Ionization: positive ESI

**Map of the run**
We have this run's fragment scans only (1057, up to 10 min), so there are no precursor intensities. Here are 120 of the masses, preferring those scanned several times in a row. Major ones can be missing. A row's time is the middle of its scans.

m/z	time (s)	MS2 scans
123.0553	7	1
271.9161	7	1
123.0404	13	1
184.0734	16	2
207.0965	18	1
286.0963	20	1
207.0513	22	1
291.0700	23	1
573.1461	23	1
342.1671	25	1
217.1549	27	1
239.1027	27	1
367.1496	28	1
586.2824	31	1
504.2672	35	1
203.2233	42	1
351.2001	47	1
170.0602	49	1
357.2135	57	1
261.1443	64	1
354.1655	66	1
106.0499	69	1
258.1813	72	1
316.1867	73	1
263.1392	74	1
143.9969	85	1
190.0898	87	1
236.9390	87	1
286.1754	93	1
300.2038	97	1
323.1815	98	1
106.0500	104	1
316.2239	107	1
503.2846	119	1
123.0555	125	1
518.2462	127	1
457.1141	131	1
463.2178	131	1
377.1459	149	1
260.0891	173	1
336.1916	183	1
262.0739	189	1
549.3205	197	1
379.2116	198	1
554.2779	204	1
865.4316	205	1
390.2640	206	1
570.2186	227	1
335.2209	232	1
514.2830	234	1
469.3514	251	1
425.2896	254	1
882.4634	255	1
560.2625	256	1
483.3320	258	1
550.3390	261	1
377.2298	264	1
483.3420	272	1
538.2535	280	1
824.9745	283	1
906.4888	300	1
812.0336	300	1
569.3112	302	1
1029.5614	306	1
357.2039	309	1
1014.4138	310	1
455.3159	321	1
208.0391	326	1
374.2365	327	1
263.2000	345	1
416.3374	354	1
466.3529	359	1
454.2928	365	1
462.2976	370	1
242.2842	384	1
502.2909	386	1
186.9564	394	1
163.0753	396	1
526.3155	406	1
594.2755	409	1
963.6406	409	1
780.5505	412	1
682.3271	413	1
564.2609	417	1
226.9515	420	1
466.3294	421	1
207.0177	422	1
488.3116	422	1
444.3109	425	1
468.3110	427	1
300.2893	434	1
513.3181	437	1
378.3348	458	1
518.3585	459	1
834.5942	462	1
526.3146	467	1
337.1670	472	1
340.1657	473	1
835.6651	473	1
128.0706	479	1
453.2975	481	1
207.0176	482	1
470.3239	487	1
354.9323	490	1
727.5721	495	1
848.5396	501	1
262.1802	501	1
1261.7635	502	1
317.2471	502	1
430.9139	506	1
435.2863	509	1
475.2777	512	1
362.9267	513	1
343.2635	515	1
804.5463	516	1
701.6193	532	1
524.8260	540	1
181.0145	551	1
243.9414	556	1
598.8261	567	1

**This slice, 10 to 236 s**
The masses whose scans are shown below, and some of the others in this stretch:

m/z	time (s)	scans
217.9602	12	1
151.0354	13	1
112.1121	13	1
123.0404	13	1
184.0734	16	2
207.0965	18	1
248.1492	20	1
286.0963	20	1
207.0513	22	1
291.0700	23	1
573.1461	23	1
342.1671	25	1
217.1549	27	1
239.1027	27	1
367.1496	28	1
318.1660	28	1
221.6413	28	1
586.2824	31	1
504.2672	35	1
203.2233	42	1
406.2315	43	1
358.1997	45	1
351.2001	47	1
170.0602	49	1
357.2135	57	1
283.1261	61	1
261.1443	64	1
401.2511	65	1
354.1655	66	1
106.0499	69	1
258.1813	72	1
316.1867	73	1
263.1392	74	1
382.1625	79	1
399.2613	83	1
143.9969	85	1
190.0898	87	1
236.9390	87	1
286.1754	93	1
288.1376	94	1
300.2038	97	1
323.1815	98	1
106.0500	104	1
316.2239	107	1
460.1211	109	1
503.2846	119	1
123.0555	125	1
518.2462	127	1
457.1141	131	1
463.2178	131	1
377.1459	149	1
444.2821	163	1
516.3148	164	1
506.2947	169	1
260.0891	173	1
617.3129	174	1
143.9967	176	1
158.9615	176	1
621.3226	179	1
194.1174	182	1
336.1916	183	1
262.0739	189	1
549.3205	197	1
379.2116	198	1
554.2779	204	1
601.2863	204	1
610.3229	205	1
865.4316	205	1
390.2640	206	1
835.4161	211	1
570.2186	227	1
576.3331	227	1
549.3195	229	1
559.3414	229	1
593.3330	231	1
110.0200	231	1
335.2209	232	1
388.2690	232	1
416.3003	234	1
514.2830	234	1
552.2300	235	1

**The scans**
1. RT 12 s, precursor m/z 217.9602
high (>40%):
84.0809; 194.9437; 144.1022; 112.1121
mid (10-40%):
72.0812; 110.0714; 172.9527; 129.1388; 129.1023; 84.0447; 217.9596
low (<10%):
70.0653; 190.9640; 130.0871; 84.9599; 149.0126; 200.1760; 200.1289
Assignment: Likely inorganic or metal-containing ion. A better scan would help confirm this.

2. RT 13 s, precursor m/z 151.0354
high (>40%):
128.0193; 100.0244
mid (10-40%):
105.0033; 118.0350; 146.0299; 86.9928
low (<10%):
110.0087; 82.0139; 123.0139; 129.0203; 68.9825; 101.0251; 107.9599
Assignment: Reads as magnesium adduct ion (MgC5H7N2O2+).

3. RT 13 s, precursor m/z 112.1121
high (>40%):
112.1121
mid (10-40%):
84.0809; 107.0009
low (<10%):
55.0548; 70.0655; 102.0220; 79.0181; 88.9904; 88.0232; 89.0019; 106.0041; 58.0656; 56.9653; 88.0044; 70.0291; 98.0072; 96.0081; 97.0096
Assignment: The ion is C7H14N+. May be an in-source fragment.

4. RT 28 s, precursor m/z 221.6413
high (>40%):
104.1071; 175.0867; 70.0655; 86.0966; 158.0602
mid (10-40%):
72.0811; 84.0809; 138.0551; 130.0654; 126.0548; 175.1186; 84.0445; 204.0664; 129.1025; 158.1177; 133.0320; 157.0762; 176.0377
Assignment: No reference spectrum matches. No confident formula.

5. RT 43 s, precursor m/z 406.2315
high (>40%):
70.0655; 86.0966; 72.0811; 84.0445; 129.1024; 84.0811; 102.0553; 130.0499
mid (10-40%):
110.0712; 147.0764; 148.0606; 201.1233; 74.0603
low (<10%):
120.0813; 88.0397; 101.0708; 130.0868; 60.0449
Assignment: Ion formula probably C16H32N5O7+. This ion alone may not settle the call.
Peak assignments: 60.0449: C2H6NO+; 70.0655: C4H8N+; 72.0811: C4H10N+; 74.0603: C3H8NO+; 84.0445: C4H6NO+; 84.0811: C5H10N+; 86.0966: C5H12N+; 88.0397: C3H6NO2+; 101.0708: C4H9N2O+; 102.0553: C4H8NO2+; 110.0712: C5H8N3+; 120.0813: C8H10N+; 129.1024: C6H13N2O+; 130.0499: C5H8NO3+; 130.0868: C6H12NO2+; 147.0764: C5H11N2O3+; 148.0606: C5H10NO4+; 201.1233: C9H17N2O3+

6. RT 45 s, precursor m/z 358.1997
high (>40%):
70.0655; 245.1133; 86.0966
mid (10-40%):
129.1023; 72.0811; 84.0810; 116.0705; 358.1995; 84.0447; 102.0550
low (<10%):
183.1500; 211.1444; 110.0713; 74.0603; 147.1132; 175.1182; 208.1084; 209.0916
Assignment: Tentatively Ile-Pro-Glu, CCC(C)C(N)C(=O)N1CCCC1C(=O)NC(CCC(=O)O)C(=O)O or a related isomer (C16H27N3O6, [M+H]+).
Peak assignments: 70.0655: C4H8N+; 72.0811: C4H10N+; 84.0447: C4H6NO+; 84.0810: C5H10N+; 86.0966: C5H12N+; 102.0550: C4H8NO2+; 110.0713: C5H8N3+; 116.0705: C5H10NO2+; 129.1023: C6H13N2O+; 183.1500: C10H19N2O+; 211.1444: C11H19N2O2+; 245.1133: C10H17N2O5+; 358.1995: C16H28N3O6+ (precursor)
Candidates for C16H27N3O6 [M+H]+, with the chance of each: Ile-Pro-Glu, CCC(C)C(N)C(=O)N1CCCC1C(=O)NC(CCC(=O)O)C(=O)O, p=13%; Leu-Pro-Glu, CC(C)CC(N)C(=O)N1CCCC1C(=O)NC(CCC(=O)O)C(=O)O, p=10%; none of these, p=77%

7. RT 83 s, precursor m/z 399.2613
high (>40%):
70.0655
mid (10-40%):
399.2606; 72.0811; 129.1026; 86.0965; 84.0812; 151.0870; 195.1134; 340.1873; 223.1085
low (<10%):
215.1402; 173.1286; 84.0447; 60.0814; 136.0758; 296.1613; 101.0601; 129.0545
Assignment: Likely formula C19H34N4O5 ([M+H]+, ion C19H35N4O5+). Likely class: Polypeptides. A better scan would help confirm this.
Peak assignments: 60.0814: C3H10N+; 70.0655: C4H8N+; 72.0811: C4H10N+; 84.0447: C4H6NO+; 84.0812: C5H10N+; 86.0965: C5H12N+; 101.0601: C5H9O2+; 129.0545: C6H9O3+; 129.1026: C6H13N2O+; 136.0758: C8H10NO+; 151.0870: C8H11N2O+; 173.1286: C8H17N2O2+; 195.1134: C10H15N2O2+; 215.1402: C10H19N2O3+; 223.1085: C11H15N2O3+; 296.1613: C14H22N3O4+; 340.1873: C16H26N3O5+; 399.2606: C19H35N4O5+ (precursor)
Candidates for C19H34N4O5 [M+H]+, with the chance of each: CC(C)CC(N)C(=O)NC(C(=O)N1CCCC1C(=O)NC(C)C(=O)O)C(C)C (in silico), p=5%; CCC(C)C(N)C(=O)NC(C(=O)N1CCCC1C(=O)NC(C)C(=O)O)C(C)C (in silico), p=4%; CCC(C)C(NC(=O)C(N)C(C)C)C(=O)N1CCCC1C(=O)NC(C)C(=O)O (in silico), p=3%; none of these, p=88%

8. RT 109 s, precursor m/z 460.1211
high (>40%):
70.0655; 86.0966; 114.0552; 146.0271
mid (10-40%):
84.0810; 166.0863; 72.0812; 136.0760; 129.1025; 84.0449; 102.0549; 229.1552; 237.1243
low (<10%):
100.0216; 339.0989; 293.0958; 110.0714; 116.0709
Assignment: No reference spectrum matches. Tentative formulas, best first: C18H26N3O7S2+ 0.33. Low-mass fragments fit 136.0760 C8H10NO+, 129.1025 C6H13N2O+, 116.0709 C5H10NO2+, 114.0552 C5H8NO2+, 110.0714 C5H8N3+, 102.0549 C4H8NO2+, 86.0966 C5H12N+, 84.0810 C5H10N+, 84.0449 C4H6NO+, 72.0812 C4H10N+, 70.0655 C4H8N+. Possible markers: 136.0760 (tyrosine immonium), 86.0966 (leucine or isoleucine immonium), 84.0810 (lysine or pipecolate immonium).

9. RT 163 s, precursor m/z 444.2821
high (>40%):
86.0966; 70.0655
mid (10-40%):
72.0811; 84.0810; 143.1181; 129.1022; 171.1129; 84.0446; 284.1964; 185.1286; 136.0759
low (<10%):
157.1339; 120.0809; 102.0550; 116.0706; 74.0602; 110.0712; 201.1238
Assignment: Likely formula C20H37N5O6 ([M+H]+, ion C20H38N5O6+). A better scan would help confirm this.
Peak assignments: 70.0655: C4H8N+; 72.0811: C4H10N+; 74.0602: C3H8NO+; 84.0446: C4H6NO+; 84.0810: C5H10N+; 86.0966: C5H12N+; 102.0550: C4H8NO2+; 110.0712: C5H8N3+; 116.0706: C5H10NO2+; 120.0809: C8H10N+; 129.1022: C6H13N2O+; 136.0759: C8H10NO+; 143.1181: C7H15N2O+; 157.1339: C8H17N2O+; 171.1129: C8H15N2O2+; 185.1286: C9H17N2O2+; 201.1238: C9H17N2O3+; 284.1964: C14H26N3O3+

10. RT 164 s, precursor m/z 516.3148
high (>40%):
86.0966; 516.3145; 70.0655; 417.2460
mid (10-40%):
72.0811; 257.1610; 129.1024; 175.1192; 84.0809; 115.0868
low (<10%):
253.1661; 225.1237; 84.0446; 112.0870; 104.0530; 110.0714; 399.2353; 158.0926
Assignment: Likely formula C22H41N7O7 ([M+H]+, ion C22H42N7O7+).
Peak assignments: 70.0655: C4H8N+; 72.0811: C4H10N+; 84.0446: C4H6NO+; 84.0809: C5H10N+; 86.0966: C5H12N+; 110.0714: C5H8N3+; 112.0870: C5H10N3+; 115.0868: C5H11N2O+; 129.1024: C6H13N2O+; 158.0926: C6H12N3O2+; 175.1192: C6H15N4O2+; 225.1237: C11H17N2O3+; 253.1661: C12H21N4O2+; 257.1610: C11H21N4O3+; 399.2353: C17H31N6O5+; 417.2460: C17H33N6O6+; 516.3145: C22H42N7O7+ (precursor)

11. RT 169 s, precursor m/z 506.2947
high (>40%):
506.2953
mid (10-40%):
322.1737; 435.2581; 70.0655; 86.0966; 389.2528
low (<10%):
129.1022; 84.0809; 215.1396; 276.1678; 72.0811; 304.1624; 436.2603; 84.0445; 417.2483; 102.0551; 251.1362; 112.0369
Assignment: Ion formula probably C23H41N5NaO6+.
Peak assignments: 70.0655: C4H8N+; 72.0811: C4H10N+; 84.0445: C4H6NO+; 84.0809: C5H10N+; 86.0966: C5H12N+; 102.0551: C4H8NO2+; 112.0369: C3H7NNaO2+; 129.1022: C6H13N2O+; 215.1396: C10H19N2O3+; 389.2528: C19H34N4NaO3+; 435.2581: C20H36N4NaO5+; 506.2953: C23H41N5NaO6+ (precursor)
Candidates for C23H41N5O6 [M+Na]+, with the chance of each: CC(C)CC(N)C(=O)N1CCCC1C(=O)NC(C)C(=O)NC(CC(C)C)C(=O)NC(C)C(=O)O (in silico), p=4%; CCC(C)C(N)C(=O)N1CCCC1C(=O)NC(C)C(=O)NC(C(=O)NC(C)C(=O)O)C(C)CC (in silico), p=3%; CCC(C)C(NC(=O)C(C)NC(=O)C1CCCN1C(=O)C(N)CC(C)C)C(=O)NC(C)C(=O)O (in silico), p=3%; none of these, p=90%

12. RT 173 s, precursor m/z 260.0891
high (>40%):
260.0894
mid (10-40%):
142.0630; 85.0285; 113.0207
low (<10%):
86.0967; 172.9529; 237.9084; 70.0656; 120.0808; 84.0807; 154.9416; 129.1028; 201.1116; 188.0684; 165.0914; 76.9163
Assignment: Likely N-lactoyl-phenylalanine, CC(O)C(=O)NC(Cc1ccccc1)C(=O)O (C12H15NO4, [M+Na]+). Likely class: Carboxylic acids and derivatives.
Peak assignments: 70.0656: C4H8N+; 84.0807: C5H10N+; 85.0285: C4H5O2+; 86.0967: C5H12N+; 113.0207: C3H6NaO3+; 120.0808: C8H10N+ phenylalanine immonium; 142.0630: C8H9NNa+; 165.0914: C10H13O2+; 188.0684: C9H11NNaO2+; 260.0894: C12H15NNaO4+ (precursor)
Candidates for C12H15NO4 [M+Na]+, with the chance of each: N-lactoyl-phenylalanine, CC(O)C(=O)NC(Cc1ccccc1)C(=O)O, p=85%; 3-hydroxypropionyl phenylalanine, O=C(CCO)NC(Cc1ccccc1)C(=O)O, p=3%; 2-hydroxypropanoyl (2S)-2-amino-3-phenylpropanoate, CC(O)C(=O)OC(=O)C(N)Cc1ccccc1, p=3%; none of these, p=9%

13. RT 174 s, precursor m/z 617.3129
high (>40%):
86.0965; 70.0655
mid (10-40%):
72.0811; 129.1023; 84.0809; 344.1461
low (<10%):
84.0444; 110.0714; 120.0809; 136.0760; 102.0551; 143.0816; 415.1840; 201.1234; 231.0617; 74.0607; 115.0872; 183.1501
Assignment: Ion formula probably C26H45N6O11+. The call may need more than this one scan.
Peak assignments: 70.0655: C4H8N+; 72.0811: C4H10N+; 74.0607: C3H8NO+; 84.0444: C4H6NO+; 84.0809: C5H10N+; 86.0965: C5H12N+; 102.0551: C4H8NO2+; 110.0714: C5H8N3+; 115.0872: C5H11N2O+; 120.0809: C8H10N+; 129.1023: C6H13N2O+; 136.0760: C8H10NO+; 143.0816: C6H11N2O2+; 183.1501: C10H19N2O+; 201.1234: C9H17N2O3+; 344.1461: C14H22N3O7+

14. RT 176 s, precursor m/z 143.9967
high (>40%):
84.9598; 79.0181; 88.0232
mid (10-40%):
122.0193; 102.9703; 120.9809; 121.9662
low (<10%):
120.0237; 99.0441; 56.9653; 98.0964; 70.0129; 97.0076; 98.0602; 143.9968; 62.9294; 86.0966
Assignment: Likely inorganic or metal-containing ion. A better scan would help confirm this.

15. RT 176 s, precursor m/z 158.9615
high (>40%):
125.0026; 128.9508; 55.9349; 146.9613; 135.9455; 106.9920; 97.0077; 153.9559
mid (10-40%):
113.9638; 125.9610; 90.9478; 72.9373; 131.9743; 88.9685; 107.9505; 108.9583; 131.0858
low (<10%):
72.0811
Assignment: Likely salt cluster ion.

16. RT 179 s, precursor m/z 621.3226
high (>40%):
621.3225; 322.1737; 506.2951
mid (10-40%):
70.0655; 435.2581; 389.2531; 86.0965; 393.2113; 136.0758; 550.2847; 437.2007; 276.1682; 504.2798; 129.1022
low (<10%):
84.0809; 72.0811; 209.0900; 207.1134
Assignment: Likely formula C27H46N6O9 ([M+Na]+, ion C27H46N6NaO9+). Likely class: Polypeptides.
Peak assignments: 70.0655: C4H8N+; 72.0811: C4H10N+; 84.0809: C5H10N+; 86.0965: C5H12N+; 129.1022: C6H13N2O+; 136.0758: C8H10NO+; 207.1134: C11H15N2O2+; 209.0900: C8H14N2NaO3+; 506.2951: C23H41N5NaO6+; 550.2847: C24H41N5NaO8+; 621.3225: C27H46N6NaO9+ (precursor)

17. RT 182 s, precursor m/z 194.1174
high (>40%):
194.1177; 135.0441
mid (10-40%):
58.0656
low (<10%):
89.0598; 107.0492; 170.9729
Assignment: Tentatively (4-carboxyphenyl)methyl-trimethylazanium, C[N+](C)(C)Cc1ccc(C(=O)O)cc1 (C11H16NO2, [M]+).
Peak assignments: 58.0656: C3H8N+; 107.0492: C7H7O+; 135.0441: C8H7O2+; 194.1177: C11H16NO2+ (precursor)
Candidates for C11H16NO2 [M]+, with the chance of each: (4-carboxyphenyl)methyl-trimethylazanium, C[N+](C)(C)Cc1ccc(C(=O)O)cc1, p=58%; (3-carboxyphenyl)methyl-trimethylazanium, C[N+](C)(C)Cc1cccc(C(=O)O)c1, p=6%; none of these, p=36%

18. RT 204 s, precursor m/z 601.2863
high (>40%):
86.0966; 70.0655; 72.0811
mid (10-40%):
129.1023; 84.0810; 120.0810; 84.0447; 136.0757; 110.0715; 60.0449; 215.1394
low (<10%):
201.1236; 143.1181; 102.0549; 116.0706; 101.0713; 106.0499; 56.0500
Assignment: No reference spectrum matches. No confident formula. Low-mass fragments fit 143.1181 C7H15N2O+, 136.0757 C8H10NO+, 129.1023 C6H13N2O+, 120.0810 C8H10N+, 110.0715 C5H8N3+, 86.0966 C5H12N+, 84.0810 C5H10N+, 84.0447 C4H6NO+, 72.0811 C4H10N+, 70.0655 C4H8N+, 60.0449 C2H6NO+. Possible markers: 136.0757 (tyrosine immonium), 120.0810 (phenylalanine immonium), 110.0715 (histidine immonium).

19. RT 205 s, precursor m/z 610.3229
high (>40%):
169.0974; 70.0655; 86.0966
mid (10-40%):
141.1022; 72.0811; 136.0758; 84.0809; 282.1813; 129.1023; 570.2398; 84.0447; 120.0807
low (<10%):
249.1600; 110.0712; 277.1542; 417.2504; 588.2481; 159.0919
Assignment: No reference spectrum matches. No confident formula. Low-mass fragments fit 169.0974 C8H13N2O2+, 159.0919 C10H11N2+, 136.0758 C8H10NO+, 129.1023 C6H13N2O+, 120.0807 C8H10N+, 110.0712 C5H8N3+, 86.0966 C5H12N+, 84.0809 C5H10N+, 84.0447 C4H6NO+, 72.0811 C4H10N+, 70.0655 C4H8N+. Possible markers: 136.0758 (tyrosine immonium), 86.0966 (leucine or isoleucine immonium), 84.0809 (lysine or pipecolate immonium).

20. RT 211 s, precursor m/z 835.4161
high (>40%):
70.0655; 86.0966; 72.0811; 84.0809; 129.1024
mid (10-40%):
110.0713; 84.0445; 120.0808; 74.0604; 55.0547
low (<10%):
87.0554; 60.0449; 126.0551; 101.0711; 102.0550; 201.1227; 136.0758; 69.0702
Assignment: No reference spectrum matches. No confident formula. Low-mass fragments fit 129.1024 C6H13N2O+, 126.0551 C6H8NO2+, 120.0808 C8H10N+, 110.0713 C5H8N3+, 102.0550 C4H8NO2+, 101.0711 C4H9N2O+, 87.0554 C3H7N2O+, 86.0966 C5H12N+, 84.0809 C5H10N+, 84.0445 C4H6NO+, 74.0604 C3H8NO+, 72.0811 C4H10N+, 70.0655 C4H8N+, 60.0449 C2H6NO+, 55.0547 C4H7+. Possible markers: 120.0808 (phenylalanine immonium), 110.0713 (histidine immonium), 86.0966 (leucine or isoleucine immonium).

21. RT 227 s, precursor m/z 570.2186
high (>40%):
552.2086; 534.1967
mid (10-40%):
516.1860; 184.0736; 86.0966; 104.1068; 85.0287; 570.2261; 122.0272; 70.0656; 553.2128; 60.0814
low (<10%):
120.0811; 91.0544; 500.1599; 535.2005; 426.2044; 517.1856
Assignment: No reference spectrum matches. No confident formula. Neutral losses: H2O to 552.2086, 2 H2O to 534.1967, 3 H2O to 516.1860. Low-mass fragments fit 120.0811 C8H10N+, 104.1068 C5H14NO+, 91.0544 C7H7+, 86.0966 C5H12N+, 85.0287 C4H5O2+, 70.0656 C4H8N+, 60.0814 C3H10N+. Possible markers: 104.1068 (choline), 85.0287 (the acylcarnitine marker).

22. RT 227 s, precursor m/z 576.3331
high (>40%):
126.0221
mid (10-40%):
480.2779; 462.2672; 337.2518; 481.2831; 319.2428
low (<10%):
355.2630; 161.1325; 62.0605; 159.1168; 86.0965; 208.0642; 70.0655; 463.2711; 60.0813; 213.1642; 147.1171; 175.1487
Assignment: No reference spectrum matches. Tentative formulas, best first: C32H50NO6S+ 0.15. Low-mass fragments fit 161.1325 C12H17+, 159.1168 C12H15+, 86.0965 C5H12N+, 70.0655 C4H8N+, 62.0605 C2H8NO+, 60.0813 C3H10N+.

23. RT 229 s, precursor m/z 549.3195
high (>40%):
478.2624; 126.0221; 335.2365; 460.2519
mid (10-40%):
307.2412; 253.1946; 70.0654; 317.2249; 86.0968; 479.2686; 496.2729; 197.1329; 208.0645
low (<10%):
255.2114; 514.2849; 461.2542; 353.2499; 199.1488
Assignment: Likely formula C26H45NO8S ([M+NH4]+, ion C26H49N2O8S+). Likely class: Steroids and steroid derivatives.
Peak assignments: 70.0654: C4H8N+; 86.0968: C5H12N+; 126.0221: C2H8NO3S+; 197.1329: C15H17+; 199.1488: C15H19+; 208.0645: C7H14NO4S+; 253.1946: C19H25+; 255.2114: C19H27+; 317.2249: C16H33N2O2S+; 353.2499: C21H37O2S+; 460.2519: C26H38NO4S+; 478.2624: C26H40NO5S+; 496.2729: C26H42NO6S+; 514.2849: C26H44NO7S+
Candidates for C26H45NO8S [M+NH4]+, with the chance of each: CC(CCC(=O)NCCS(=O)(=O)O)C1CCC2C3C(O)CC4C(O)C(O)CCC4(C)C3CC(O)C12C, p=7%; CC(CCC(=O)NCCS(=O)(=O)O)C1CCC2(O)C3C(O)CC4CC(O)CC(O)C4(C)C3CCC12C, p=5%; none of these, p=88%

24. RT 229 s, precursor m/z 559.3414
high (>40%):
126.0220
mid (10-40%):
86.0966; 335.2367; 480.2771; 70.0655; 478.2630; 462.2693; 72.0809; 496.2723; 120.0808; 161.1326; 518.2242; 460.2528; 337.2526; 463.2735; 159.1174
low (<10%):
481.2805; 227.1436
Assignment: Likely formula C28H50N2O7S ([M+H]+, ion C28H51N2O7S+). Likely class: Steroids and steroid derivatives. A better scan would help confirm this.
Peak assignments: 70.0655: C4H8N+; 72.0809: C4H10N+; 86.0966: C5H12N+; 120.0808: C8H10N+; 126.0220: C2H8NO3S+; 159.1174: C12H15+; 161.1326: C12H17+; 227.1436: C16H19O+; 335.2367: C16H35N2O3S+; 337.2526: C16H37N2O3S+; 460.2528: C26H38NO4S+; 462.2693: C26H40NO4S+; 478.2630: C26H40NO5S+; 480.2771: C26H42NO5S+; 496.2723: C26H42NO6S+
Candidates for C28H50N2O7S [M+H]+, with the chance of each: CC(CCC(=O)NCCCCN)C1CCC2C3C(O)CC4CC(OS(=O)(=O)O)CCC4(C)C3CC(O)C12C (in silico), p=14%; CC(CCC(=O)NCCCCN)C1CCC2C3C(O)CC4CC(O)CCC4(C)C3CC(OS(=O)(=O)O)C12C (in silico), p=3%; none of these, p=83%

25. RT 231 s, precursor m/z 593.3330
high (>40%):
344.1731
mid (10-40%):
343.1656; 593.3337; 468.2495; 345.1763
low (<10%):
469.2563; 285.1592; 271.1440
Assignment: Likely formula C33H44N4O6 ([M+H]+, ion C33H45N4O6+). Likely class: Tetrapyrroles and derivatives.
Peak assignments: 285.1592: C17H21N2O2+; 343.1656: C19H23N2O4+; 344.1731: C19H24N2O4+•; 468.2495: C26H34N3O5+; 593.3337: C33H45N4O6+ (precursor)
Candidates for C33H44N4O6 [M+H]+, with the chance of each: CCC1=C(C)C(Cc2[nH]c(C=C3N=C(CC4NC(=O)C(C)C4CC)C(C)=C3CCC(=O)O)c(CCC(=O)O)c2C)NC1=O (in silico), p=16%; none of these, p=84%

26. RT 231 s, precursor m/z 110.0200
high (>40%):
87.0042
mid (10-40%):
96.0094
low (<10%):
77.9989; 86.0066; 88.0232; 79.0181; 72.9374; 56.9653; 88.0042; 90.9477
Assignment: Likely inorganic or metal-containing ion.

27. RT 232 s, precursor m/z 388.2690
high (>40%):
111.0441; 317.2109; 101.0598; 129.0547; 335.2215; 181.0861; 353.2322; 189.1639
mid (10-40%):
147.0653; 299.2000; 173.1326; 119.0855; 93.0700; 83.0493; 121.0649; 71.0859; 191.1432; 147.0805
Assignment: Tentatively 6-keto-PGF1a, CCCCCC(O)C=CC1C(O)CC(O)C1CC(=O)CCCCC(=O)O (C20H34O6, [M+NH4]+). Likely class: Fatty Acyls.
Peak assignments: 71.0859: C5H11+; 83.0493: C5H7O+; 93.0700: C7H9+; 101.0598: C5H9O2+; 111.0441: C6H7O2+; 119.0855: C9H11+; 121.0649: C8H9O+; 129.0547: C6H9O3+; 147.0653: C6H11O4+; 147.0805: C10H11O+; 173.1326: C13H17+; 181.0861: C10H13O3+; 189.1639: C14H21+; 191.1432: C13H19O+; 299.2000: C20H27O2+; 317.2109: C20H29O3+; 335.2215: C20H31O4+; 353.2322: C20H33O5+
Candidates for C20H34O6 [M+NH4]+, with the chance of each: 6-keto-PGF1a, CCCCCC(O)C=CC1C(O)CC(O)C1CC(=O)CCCCC(=O)O, p=60%; CCCCCC(O)C=CC1C(O)CC2OC(C(O)CCCC(=O)O)CC21, p=5%; CCCCCC=CCC(O)C=CC(O)C1CC(O)C(CCCC(=O)O)O1, p=4%; none of these, p=31%

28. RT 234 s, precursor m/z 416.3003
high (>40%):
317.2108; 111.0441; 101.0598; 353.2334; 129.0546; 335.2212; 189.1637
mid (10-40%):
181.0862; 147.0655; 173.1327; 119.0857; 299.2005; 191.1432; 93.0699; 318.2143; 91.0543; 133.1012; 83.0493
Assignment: Likely formula C22H38O6 ([M+NH4]+, ion C22H42NO6+).
Peak assignments: 83.0493: C5H7O+; 91.0543: C7H7+; 93.0699: C7H9+; 101.0598: C5H9O2+; 111.0441: C6H7O2+; 119.0857: C9H11+; 129.0546: C6H9O3+; 133.1012: C10H13+; 147.0655: C6H11O4+; 173.1327: C13H17+; 181.0862: C10H13O3+; 189.1637: C14H21+; 191.1432: C13H19O+; 299.2005: C20H27O2+; 317.2108: C20H29O3+; 335.2212: C20H31O4+; 353.2334: C20H33O5+

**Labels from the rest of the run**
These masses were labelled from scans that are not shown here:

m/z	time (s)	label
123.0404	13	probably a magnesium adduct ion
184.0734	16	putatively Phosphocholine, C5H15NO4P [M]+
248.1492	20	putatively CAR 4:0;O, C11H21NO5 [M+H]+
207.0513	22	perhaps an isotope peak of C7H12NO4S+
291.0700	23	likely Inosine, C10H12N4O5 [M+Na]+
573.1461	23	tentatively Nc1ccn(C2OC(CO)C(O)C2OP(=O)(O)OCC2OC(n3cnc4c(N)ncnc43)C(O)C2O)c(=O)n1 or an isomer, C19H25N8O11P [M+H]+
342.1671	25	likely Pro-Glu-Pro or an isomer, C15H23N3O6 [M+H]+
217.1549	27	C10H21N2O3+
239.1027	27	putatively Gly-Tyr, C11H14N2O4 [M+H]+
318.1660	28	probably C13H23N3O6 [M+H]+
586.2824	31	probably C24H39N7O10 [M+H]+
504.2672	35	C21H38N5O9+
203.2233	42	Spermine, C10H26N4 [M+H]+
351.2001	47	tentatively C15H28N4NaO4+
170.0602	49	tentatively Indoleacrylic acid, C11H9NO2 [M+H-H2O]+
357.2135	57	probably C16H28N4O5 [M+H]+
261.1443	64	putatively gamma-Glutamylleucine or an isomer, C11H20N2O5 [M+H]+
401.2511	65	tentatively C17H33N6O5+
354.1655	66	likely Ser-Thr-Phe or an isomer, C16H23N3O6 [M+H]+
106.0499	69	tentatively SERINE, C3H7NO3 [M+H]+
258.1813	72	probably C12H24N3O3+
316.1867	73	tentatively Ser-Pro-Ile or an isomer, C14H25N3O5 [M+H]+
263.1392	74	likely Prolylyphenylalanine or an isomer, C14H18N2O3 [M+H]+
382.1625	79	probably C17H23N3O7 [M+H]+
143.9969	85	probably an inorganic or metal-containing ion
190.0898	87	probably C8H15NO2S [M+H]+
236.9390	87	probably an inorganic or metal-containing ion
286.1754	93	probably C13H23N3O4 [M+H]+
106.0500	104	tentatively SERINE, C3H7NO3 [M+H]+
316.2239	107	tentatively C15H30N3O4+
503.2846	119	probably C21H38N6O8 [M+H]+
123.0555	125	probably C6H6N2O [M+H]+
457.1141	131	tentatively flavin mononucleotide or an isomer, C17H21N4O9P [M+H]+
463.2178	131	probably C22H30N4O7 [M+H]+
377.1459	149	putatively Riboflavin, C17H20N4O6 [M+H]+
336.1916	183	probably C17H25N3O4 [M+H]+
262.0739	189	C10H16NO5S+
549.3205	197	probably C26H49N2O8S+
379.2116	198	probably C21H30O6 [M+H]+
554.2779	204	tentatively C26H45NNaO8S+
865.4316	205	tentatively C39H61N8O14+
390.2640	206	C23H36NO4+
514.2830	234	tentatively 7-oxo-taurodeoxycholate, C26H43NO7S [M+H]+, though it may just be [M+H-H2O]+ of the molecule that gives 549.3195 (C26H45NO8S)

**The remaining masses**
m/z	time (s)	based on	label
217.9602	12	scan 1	probably an inorganic or metal-containing ion
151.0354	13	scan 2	probably a magnesium adduct ion
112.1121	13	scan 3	probably C7H14N+
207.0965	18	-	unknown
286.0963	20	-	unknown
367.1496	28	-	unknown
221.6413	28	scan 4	unknown
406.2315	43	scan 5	tentatively C16H32N5O7+
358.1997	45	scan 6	tentatively Ile-Pro-Glu or an isomer, C16H27N3O6 [M+H]+
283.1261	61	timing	probably [M+Na]+ of the molecule that gives 261.1443 (putatively gamma-Glutamylleucine or an isomer)
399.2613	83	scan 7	probably C19H34N4O5 [M+H]+
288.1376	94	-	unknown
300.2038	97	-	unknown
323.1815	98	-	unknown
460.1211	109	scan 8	unknown
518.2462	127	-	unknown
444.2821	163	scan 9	probably C20H37N5O6 [M+H]+
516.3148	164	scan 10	probably C22H41N7O7 [M+H]+
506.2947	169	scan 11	tentatively C23H41N5NaO6+
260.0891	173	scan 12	likely N-lactoyl-phenylalanine, C12H15NO4 [M+Na]+
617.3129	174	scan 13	tentatively C26H45N6O11+
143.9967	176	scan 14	probably an inorganic or metal-containing ion
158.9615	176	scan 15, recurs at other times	probably a salt cluster ion (perhaps background, or a peak's tail)
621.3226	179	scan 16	probably C27H46N6O9 [M+Na]+
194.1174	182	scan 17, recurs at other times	tentatively (4-carboxyphenyl)methyl-trimethylazanium, C11H16NO2 [M]+, usually a lab contaminant (perhaps background, or a peak's tail)
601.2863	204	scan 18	unknown
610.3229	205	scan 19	unknown
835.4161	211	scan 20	unknown
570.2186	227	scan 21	unknown
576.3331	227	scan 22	unknown
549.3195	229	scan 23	probably C26H45NO8S [M+NH4]+
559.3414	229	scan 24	probably C28H50N2O7S [M+H]+
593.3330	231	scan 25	probably C33H44N4O6 [M+H]+
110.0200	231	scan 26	probably an inorganic or metal-containing ion
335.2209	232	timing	probably [M+H-2H2O]+ of the molecule that gives 388.2690 (tentatively 6-keto-PGF1a)
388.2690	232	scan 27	tentatively 6-keto-PGF1a, C20H34O6 [M+NH4]+
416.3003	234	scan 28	probably C22H38O6 [M+NH4]+
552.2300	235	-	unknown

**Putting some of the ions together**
- At 64 s, 2 masses probably come from one molecule, putatively gamma-Glutamylleucine or an isomer (C11H20N2O5): 261.1443 [M+H]+ and 283.1261 [M+Na]+.
- At 232 s, 2 masses probably come from one molecule, tentatively 6-keto-PGF1a (C20H34O6): 388.2690 [M+NH4]+ and 335.2209 [M+H-2H2O]+.